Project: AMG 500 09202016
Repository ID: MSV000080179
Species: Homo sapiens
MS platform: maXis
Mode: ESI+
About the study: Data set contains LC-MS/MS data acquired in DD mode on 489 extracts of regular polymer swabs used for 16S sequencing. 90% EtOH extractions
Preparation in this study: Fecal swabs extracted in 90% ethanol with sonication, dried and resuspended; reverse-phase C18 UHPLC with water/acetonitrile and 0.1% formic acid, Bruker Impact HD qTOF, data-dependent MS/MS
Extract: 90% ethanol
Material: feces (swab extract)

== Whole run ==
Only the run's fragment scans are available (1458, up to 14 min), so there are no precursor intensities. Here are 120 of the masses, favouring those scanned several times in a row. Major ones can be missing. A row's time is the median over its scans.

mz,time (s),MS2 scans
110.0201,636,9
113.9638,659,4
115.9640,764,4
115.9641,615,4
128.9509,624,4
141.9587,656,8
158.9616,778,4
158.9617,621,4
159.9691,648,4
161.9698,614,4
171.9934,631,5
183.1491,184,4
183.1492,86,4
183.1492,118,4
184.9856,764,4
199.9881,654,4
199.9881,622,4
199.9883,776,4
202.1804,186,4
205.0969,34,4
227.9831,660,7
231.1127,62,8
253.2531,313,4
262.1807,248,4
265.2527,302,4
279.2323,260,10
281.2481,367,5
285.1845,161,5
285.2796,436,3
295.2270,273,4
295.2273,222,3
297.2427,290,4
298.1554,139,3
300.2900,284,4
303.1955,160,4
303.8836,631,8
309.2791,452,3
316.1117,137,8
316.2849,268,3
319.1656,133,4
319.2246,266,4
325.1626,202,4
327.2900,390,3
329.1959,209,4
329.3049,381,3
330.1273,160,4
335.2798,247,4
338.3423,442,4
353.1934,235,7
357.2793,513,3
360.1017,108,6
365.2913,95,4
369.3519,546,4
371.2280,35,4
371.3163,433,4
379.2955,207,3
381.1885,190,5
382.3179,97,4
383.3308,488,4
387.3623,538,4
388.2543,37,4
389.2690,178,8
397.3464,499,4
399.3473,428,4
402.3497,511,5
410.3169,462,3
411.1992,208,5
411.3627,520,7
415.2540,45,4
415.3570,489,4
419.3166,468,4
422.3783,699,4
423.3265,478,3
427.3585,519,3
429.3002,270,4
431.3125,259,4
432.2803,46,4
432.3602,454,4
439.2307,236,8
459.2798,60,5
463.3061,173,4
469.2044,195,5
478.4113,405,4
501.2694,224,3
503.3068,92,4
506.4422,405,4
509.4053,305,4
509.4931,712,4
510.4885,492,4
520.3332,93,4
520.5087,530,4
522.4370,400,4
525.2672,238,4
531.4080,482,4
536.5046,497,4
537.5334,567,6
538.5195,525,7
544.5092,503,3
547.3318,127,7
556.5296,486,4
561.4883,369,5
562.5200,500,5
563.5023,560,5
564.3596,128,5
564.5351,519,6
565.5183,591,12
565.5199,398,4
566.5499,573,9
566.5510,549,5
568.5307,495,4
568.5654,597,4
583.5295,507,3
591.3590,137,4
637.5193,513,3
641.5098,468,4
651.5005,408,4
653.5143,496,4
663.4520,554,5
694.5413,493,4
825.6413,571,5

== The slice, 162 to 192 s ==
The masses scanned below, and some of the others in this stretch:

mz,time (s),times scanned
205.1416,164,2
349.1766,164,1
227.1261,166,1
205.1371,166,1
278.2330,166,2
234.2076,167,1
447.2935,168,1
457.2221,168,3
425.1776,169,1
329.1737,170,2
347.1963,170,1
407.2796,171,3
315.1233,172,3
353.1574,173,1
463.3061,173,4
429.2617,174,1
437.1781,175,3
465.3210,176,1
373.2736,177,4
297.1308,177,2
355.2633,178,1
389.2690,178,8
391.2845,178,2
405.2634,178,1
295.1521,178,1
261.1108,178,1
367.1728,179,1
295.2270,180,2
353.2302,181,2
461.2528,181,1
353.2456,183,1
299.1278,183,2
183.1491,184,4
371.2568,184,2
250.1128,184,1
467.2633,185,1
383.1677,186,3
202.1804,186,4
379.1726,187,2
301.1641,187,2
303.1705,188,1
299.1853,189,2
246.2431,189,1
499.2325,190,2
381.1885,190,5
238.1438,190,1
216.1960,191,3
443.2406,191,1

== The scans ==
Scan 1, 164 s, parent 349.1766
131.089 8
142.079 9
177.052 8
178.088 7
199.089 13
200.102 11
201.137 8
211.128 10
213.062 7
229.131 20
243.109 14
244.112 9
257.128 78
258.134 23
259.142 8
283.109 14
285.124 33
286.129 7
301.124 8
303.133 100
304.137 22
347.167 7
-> Best ion formula, uncertain: C18H25N2O5+.

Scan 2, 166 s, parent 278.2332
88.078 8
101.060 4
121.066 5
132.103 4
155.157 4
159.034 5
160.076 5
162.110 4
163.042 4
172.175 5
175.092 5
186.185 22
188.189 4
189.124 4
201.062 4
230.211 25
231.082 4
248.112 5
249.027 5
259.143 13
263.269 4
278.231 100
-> Ion formula C14H32NO4+; adduct and structure open. This scan alone may not settle the call.

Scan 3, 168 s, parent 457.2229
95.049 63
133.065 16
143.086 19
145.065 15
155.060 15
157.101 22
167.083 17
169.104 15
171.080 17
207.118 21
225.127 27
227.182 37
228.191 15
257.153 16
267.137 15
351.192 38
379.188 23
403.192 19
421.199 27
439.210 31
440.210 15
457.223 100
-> Best ion formula, uncertain: C26H33O7+.

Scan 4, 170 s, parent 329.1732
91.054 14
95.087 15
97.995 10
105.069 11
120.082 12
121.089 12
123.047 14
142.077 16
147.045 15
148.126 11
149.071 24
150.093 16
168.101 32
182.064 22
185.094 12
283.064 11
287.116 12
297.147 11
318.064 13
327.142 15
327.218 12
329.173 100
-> Mass differences fit CH4O to 297.147. By mass alone: 91.054 C7H7+. Possible markers: 91.054 (benzyl or tropylium). No confident formula. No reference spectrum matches.

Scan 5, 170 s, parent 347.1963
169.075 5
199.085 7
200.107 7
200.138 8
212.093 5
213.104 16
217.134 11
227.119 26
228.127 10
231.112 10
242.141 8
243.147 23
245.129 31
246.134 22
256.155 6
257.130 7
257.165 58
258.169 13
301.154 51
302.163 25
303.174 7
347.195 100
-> Best ion formula, uncertain: C19H27N2O4+.
Peak assignments:
200.107 = C13H14NO+
217.134 = C13H17N2O+
228.127 = C14H16N2O+•
231.112 = C13H15N2O2+
242.141 = C15H18N2O+•
245.129 = C14H17N2O2+
256.155 = C13H22NO4+ loss of C6H5N
257.165 = C16H21N2O+ loss of C3H6O3
301.154 = C17H21N2O3+ loss of C2H6O
302.163 = C17H22N2O3+•
347.195 = C19H27N2O4+ (precursor)

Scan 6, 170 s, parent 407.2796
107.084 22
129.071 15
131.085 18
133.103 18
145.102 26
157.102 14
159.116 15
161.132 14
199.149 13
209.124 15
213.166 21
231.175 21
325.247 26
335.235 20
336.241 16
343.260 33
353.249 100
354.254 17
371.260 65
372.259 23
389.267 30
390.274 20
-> Ion formula C24H39O5+; adduct and structure open.

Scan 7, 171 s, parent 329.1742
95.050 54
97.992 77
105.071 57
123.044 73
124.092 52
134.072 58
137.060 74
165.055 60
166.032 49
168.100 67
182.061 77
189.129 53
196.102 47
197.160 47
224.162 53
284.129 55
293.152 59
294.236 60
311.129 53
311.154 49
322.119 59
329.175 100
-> Best ion formula, uncertain: C20H25O4+. Much of the strong signal is not assigned to this ion.

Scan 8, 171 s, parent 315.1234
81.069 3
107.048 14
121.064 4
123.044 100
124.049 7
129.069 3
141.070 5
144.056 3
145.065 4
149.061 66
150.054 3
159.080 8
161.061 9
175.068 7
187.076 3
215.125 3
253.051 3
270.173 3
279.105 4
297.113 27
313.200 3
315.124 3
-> Best ion formula, uncertain: C18H19O5+. This scan alone may not settle the call.
Chance of each structure for C18H18O5 [M+H]+:
11% 5-Hydroxyenterolactone, O=C1OCC(Cc2cccc(O)c2)C1Cc1cc(O)cc(O)c1
6% 6-Hydroxyenterolactone, O=C1OCC(Cc2cccc(O)c2)C1Cc1cc(O)ccc1O
4% 6'-Hydroxyenterolactone, O=C1OCC(Cc2cc(O)ccc2O)C1Cc1cccc(O)c1
3% 2-Hydroxyenterolactone, O=C1OCC(Cc2cccc(O)c2)C1Cc1cccc(O)c1O
3% 4'-Hydroxyenterolactone, O=C1OCC(Cc2ccc(O)c(O)c2)C1Cc1cccc(O)c1
73% none of these
Peak assignments:
121.064 = C8H9O+
123.044 = C7H7O2+
141.070 = C11H9+
159.080 = C11H11O+
297.113 = C18H17O4+ loss of H2O
315.124 = C18H19O5+ (precursor)

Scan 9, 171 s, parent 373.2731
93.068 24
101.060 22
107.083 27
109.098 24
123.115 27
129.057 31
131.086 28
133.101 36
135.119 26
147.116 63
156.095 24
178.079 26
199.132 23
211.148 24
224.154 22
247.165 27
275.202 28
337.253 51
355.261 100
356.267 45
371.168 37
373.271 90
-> Mass differences fit 2 H2O to 337.253. By mass alone: 147.116 C11H15+, 133.101 C10H13+, 131.086 C10H11+, 101.060 C5H9O2+. No confident formula. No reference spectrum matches.

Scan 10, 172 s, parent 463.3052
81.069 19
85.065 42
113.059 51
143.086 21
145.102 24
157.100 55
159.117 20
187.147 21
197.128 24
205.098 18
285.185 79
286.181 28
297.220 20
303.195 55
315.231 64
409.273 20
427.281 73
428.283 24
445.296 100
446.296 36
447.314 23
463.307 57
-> Ion formula C27H43O6+; adduct and structure open.

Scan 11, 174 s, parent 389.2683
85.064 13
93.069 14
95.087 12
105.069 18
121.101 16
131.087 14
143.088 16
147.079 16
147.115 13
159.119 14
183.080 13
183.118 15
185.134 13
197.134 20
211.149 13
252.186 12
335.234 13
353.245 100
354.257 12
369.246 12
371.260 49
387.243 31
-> Ion C24H37O4+, likely [M+H]+ of C24H36O4; structure open.

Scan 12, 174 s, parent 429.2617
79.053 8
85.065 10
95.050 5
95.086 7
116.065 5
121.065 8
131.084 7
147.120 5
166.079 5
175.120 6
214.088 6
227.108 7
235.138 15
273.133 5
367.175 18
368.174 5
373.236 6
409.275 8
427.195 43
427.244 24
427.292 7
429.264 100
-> By mass alone: 121.065 C8H9O+, 95.086 C7H11+, 95.050 C6H7O+, 85.065 C5H9O+. No confident formula. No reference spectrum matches.

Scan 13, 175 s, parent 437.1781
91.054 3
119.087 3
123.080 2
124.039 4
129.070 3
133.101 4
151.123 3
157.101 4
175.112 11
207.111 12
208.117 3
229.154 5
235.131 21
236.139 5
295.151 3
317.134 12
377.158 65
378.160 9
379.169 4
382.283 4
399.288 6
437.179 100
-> Ion C20H30NaO9+, likely [M+Na]+ of C20H30O9; structure open. Class: Carboxylic acids and derivatives.
Chance of each structure for C20H30O9 [M+Na]+:
11% C=C(CCOC(C)=O)CC1CC(OC(C)=O)C(OC(C)=O)C(CCOC(C)=O)O1
9% CC(=O)OC(C)CC(CC(CC1CC2CC(CC(=O)O2)O1)OC(C)=O)OC(C)=O (in silico)
5% CC(=O)OC(C)CC(CC(CC1CC(OC(C)=O)C=CO1)OC(C)=O)OC(C)=O (in silico)
4% C=CC(CC(COC(C)=O)OC(C)=O)OC(C=C)CC(COC(C)=O)OC(C)=O
71% none of these
Peak assignments:
91.054 = C7H7+
129.070 = C10H9+
133.101 = C10H13+
157.101 = C12H13+
175.112 = C12H15O+
235.131 = C12H20NaO3+
295.151 = C14H24NaO5+
377.158 = C18H26NaO7+ loss of C2H4O2
437.179 = C20H30NaO9+ (precursor)

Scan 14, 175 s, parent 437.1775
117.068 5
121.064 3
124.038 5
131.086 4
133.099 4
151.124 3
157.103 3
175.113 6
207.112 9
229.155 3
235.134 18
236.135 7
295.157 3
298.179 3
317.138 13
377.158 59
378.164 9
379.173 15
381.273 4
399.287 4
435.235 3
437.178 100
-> Ion C20H30NaO9+, likely [M+Na]+ of C20H30O9; structure open.
Chance of each structure for C20H30O9 [M+Na]+:
11% C=C(CCOC(C)=O)CC1CC(OC(C)=O)C(OC(C)=O)C(CCOC(C)=O)O1
9% CC(=O)OC(C)CC(CC(CC1CC2CC(CC(=O)O2)O1)OC(C)=O)OC(C)=O (in silico)
5% CC(=O)OC(C)CC(CC(CC1CC(OC(C)=O)C=CO1)OC(C)=O)OC(C)=O (in silico)
4% C=CC(CC(COC(C)=O)OC(C)=O)OC(C=C)CC(COC(C)=O)OC(C)=O
71% none of these
Peak assignments:
121.064 = C8H9O+
131.086 = C10H11+
235.134 = C14H19O3+
317.138 = C18H21O5+
377.158 = C18H26NaO7+ loss of C2H4O2
379.173 = C18H28NaO7+ loss of C2H2O2
437.178 = C20H30NaO9+ (precursor)

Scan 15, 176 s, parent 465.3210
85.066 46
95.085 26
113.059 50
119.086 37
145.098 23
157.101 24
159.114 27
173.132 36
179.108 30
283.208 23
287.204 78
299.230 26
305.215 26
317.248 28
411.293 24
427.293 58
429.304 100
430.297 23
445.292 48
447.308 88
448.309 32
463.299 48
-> By mass alone: 173.132 C13H17+, 157.101 C12H13+, 119.086 C9H11+, 113.059 C6H9O2+. No confident formula. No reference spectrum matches.

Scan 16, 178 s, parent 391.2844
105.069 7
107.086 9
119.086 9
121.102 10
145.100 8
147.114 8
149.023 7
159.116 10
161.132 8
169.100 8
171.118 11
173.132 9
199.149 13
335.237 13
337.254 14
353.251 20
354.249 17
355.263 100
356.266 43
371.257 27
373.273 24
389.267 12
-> Ion formula C24H39O4+; adduct and structure open. Class: Steroids and steroid derivatives.
Peak assignments:
105.069 = C8H9+
107.086 = C8H11+
119.086 = C9H11+
149.023 = C8H5O3+
159.116 = C12H15+
161.132 = C12H17+
173.132 = C13H17+
199.149 = C15H19+
337.254 = C24H33O+ loss of 3 H2O
355.263 = C24H35O2+ loss of 2 H2O
373.273 = C24H37O3+ loss of H2O

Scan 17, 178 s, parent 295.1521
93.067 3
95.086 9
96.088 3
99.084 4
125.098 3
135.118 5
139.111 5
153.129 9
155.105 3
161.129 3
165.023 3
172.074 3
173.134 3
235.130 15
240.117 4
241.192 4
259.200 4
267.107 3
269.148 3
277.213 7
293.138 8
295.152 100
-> By mass alone: 95.086 C7H11+. No confident formula. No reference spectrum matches.

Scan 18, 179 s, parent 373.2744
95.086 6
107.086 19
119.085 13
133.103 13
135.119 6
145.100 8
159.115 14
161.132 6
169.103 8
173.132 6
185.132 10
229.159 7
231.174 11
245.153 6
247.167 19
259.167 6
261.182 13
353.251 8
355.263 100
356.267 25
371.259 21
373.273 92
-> Ion formula C24H37O3+; adduct and structure open.
Peak assignments:
95.086 = C7H11+
107.086 = C8H11+
119.085 = C9H11+
161.132 = C12H17+
173.132 = C13H17+
185.132 = C14H17+
229.159 = C16H21O+
231.174 = C16H23O+
355.263 = C24H35O2+ loss of H2O
373.273 = C24H37O3+ (precursor)

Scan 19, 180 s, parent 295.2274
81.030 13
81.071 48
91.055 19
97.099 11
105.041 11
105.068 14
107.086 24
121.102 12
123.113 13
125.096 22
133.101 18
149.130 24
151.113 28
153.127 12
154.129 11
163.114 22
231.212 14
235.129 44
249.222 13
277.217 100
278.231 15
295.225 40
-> Ion formula C18H31O3+; adduct and structure open.
Peak assignments:
81.071 = C6H9+
91.055 = C7H7+
107.086 = C8H11+
121.102 = C9H13+
125.096 = C8H13O+
133.101 = C10H13+
153.127 = C10H17O+
231.212 = C17H27+ loss of CH2O2 + H2O
249.222 = C17H29O+ loss of CH2O2
277.217 = C18H29O2+ loss of H2O
295.225 = C18H31O3+ (precursor)

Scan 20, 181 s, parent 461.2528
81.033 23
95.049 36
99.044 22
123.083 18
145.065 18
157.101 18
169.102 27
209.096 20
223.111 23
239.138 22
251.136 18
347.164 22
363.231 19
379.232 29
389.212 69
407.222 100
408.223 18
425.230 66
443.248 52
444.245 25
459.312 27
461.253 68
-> Best ion formula, uncertain: C26H37O7+.
Peak assignments:
95.049 = C6H7O+
99.044 = C5H7O2+
145.065 = C10H9O+
157.101 = C12H13+
169.102 = C13H13+
209.096 = C15H13O+
223.111 = C16H15O+
347.164 = C23H23O3+
363.231 = C25H31O2+
389.212 = C26H29O3+
407.222 = C26H31O4+ loss of 3 H2O
461.253 = C26H37O7+ (precursor)

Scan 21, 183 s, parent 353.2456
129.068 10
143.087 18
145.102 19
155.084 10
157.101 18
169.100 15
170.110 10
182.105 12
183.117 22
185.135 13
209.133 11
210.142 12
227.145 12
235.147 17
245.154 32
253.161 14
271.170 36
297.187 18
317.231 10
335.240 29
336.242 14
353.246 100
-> By mass alone: 157.101 C12H13+. No confident formula. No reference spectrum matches.

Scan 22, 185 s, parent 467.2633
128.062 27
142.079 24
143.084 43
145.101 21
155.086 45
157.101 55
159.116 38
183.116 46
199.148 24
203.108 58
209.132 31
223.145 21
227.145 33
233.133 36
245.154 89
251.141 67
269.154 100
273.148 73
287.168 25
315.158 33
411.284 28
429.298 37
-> Ion C25H39O8+, likely [M+H]+ of C25H38O8; structure open.

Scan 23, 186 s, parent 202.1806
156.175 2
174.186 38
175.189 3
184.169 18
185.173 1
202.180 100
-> Ion C11H24NO2+, likely [M+H]+ of C11H23NO2; structure open.
Chance of each structure for C11H23NO2 [M+H]+:
18% CCCCCCCCN(C=O)CCO (in silico)
82% none of these
Peak assignments:
156.175 = C10H22N+ loss of CH2O2
174.186 = C10H24NO+ loss of CO
184.169 = C11H22NO+ loss of H2O
202.180 = C11H24NO2+ (precursor)

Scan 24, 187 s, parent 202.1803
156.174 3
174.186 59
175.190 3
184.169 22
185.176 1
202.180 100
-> Ion C11H24NO2+, likely [M+H]+ of C11H23NO2; structure open.
Chance of each structure for C11H23NO2 [M+H]+:
18% CCCCCCCCN(C=O)CCO (in silico)
82% none of these
Peak assignments:
156.174 = C10H22N+ loss of CH2O2
174.186 = C10H24NO+ loss of CO
184.169 = C11H22NO+ loss of H2O
202.180 = C11H24NO2+ (precursor)

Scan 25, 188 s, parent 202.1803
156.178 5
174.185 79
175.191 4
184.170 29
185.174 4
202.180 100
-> Ion C11H24NO2+, likely [M+H]+ of C11H23NO2; structure open.
Chance of each structure for C11H23NO2 [M+H]+:
18% CCCCCCCCN(C=O)CCO (in silico)
82% none of these
Peak assignments:
174.185 = C10H24NO+ loss of CO
184.170 = C11H22NO+ loss of H2O
202.180 = C11H24NO2+ (precursor)

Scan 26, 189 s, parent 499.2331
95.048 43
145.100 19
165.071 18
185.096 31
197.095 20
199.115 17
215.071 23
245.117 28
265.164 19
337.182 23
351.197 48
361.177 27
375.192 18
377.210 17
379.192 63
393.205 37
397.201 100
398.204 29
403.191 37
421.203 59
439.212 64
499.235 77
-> Ion formula C28H35O8+; adduct and structure open.
Chance of each structure for C28H34O8 [M+H]+:
14% CC(=O)OC1CC2C(C)(C)OC3CC(=O)OCC32C2CCC3(C)C(c4ccoc4)C(=O)C4OC43C12C
13% CC(=O)OC1CC(=O)C2(C)C(CC(=O)C3(C)C2CCC2(C)C(c4ccoc4)OC(=O)C4OC423)C1(C)C
5% CC(=O)OC1CC(=O)OC(C)(C)C2CC(=O)C3(C)C(CCC4(C)C(c5ccoc5)C(=O)C5OC543)C12C (in silico)
3% CC(=O)OC1CC(=O)OC(C)(C)C2CC(=O)C3(C)C4=CC(=O)OC(c5ccoc5)C4(C)CCC3C12C (in silico)
65% none of these
Peak assignments:
95.048 = C6H7O+
165.071 = C13H9+
185.096 = C13H13O+
197.095 = C14H13O+
215.071 = C13H11O3+
245.117 = C15H17O3+
265.164 = C12H25O6+
351.197 = C23H27O3+
377.210 = C25H29O3+
397.201 = C24H29O5+
403.191 = C26H27O4+
421.203 = C26H29O5+ loss of C2H6O3
439.212 = C26H31O6+ loss of C2H4O2
499.235 = C28H35O8+ (precursor)

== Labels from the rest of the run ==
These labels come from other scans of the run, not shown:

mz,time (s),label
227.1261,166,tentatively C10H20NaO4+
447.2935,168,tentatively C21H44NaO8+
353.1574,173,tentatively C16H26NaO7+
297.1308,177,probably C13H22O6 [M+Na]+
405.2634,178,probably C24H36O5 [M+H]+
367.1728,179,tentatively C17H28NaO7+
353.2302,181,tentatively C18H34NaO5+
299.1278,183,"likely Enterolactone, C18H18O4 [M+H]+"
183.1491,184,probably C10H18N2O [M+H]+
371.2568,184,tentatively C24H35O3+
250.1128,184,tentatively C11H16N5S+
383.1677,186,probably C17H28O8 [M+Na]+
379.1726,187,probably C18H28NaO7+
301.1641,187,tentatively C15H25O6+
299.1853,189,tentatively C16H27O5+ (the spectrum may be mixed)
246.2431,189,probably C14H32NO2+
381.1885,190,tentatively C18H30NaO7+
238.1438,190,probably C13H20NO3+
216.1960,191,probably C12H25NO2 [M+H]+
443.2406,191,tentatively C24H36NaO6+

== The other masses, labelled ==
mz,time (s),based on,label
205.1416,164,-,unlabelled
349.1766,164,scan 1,tentatively C18H25N2O5+
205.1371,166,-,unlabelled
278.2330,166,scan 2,probably C14H32NO4+
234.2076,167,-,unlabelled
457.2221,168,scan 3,tentatively C26H33O7+
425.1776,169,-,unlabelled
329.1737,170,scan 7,tentatively C20H25O4+ (the spectrum may be mixed)
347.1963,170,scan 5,tentatively C19H27N2O4+
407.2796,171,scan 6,probably C24H39O5+
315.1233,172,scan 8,tentatively C18H19O5+
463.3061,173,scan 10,probably C27H43O6+
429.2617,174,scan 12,unlabelled
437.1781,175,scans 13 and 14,probably C20H30O9 [M+Na]+
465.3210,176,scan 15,unlabelled
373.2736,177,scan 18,C24H37O3+
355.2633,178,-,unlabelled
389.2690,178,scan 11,probably C24H36O4 [M+H]+
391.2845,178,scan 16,C24H39O4+
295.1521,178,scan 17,unlabelled
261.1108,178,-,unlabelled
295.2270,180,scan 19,C18H31O3+
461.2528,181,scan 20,tentatively C26H37O7+
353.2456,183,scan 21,unlabelled
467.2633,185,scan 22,probably C25H38O8 [M+H]+
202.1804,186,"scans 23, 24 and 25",probably C11H23NO2 [M+H]+
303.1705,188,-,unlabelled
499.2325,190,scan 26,C28H35O8+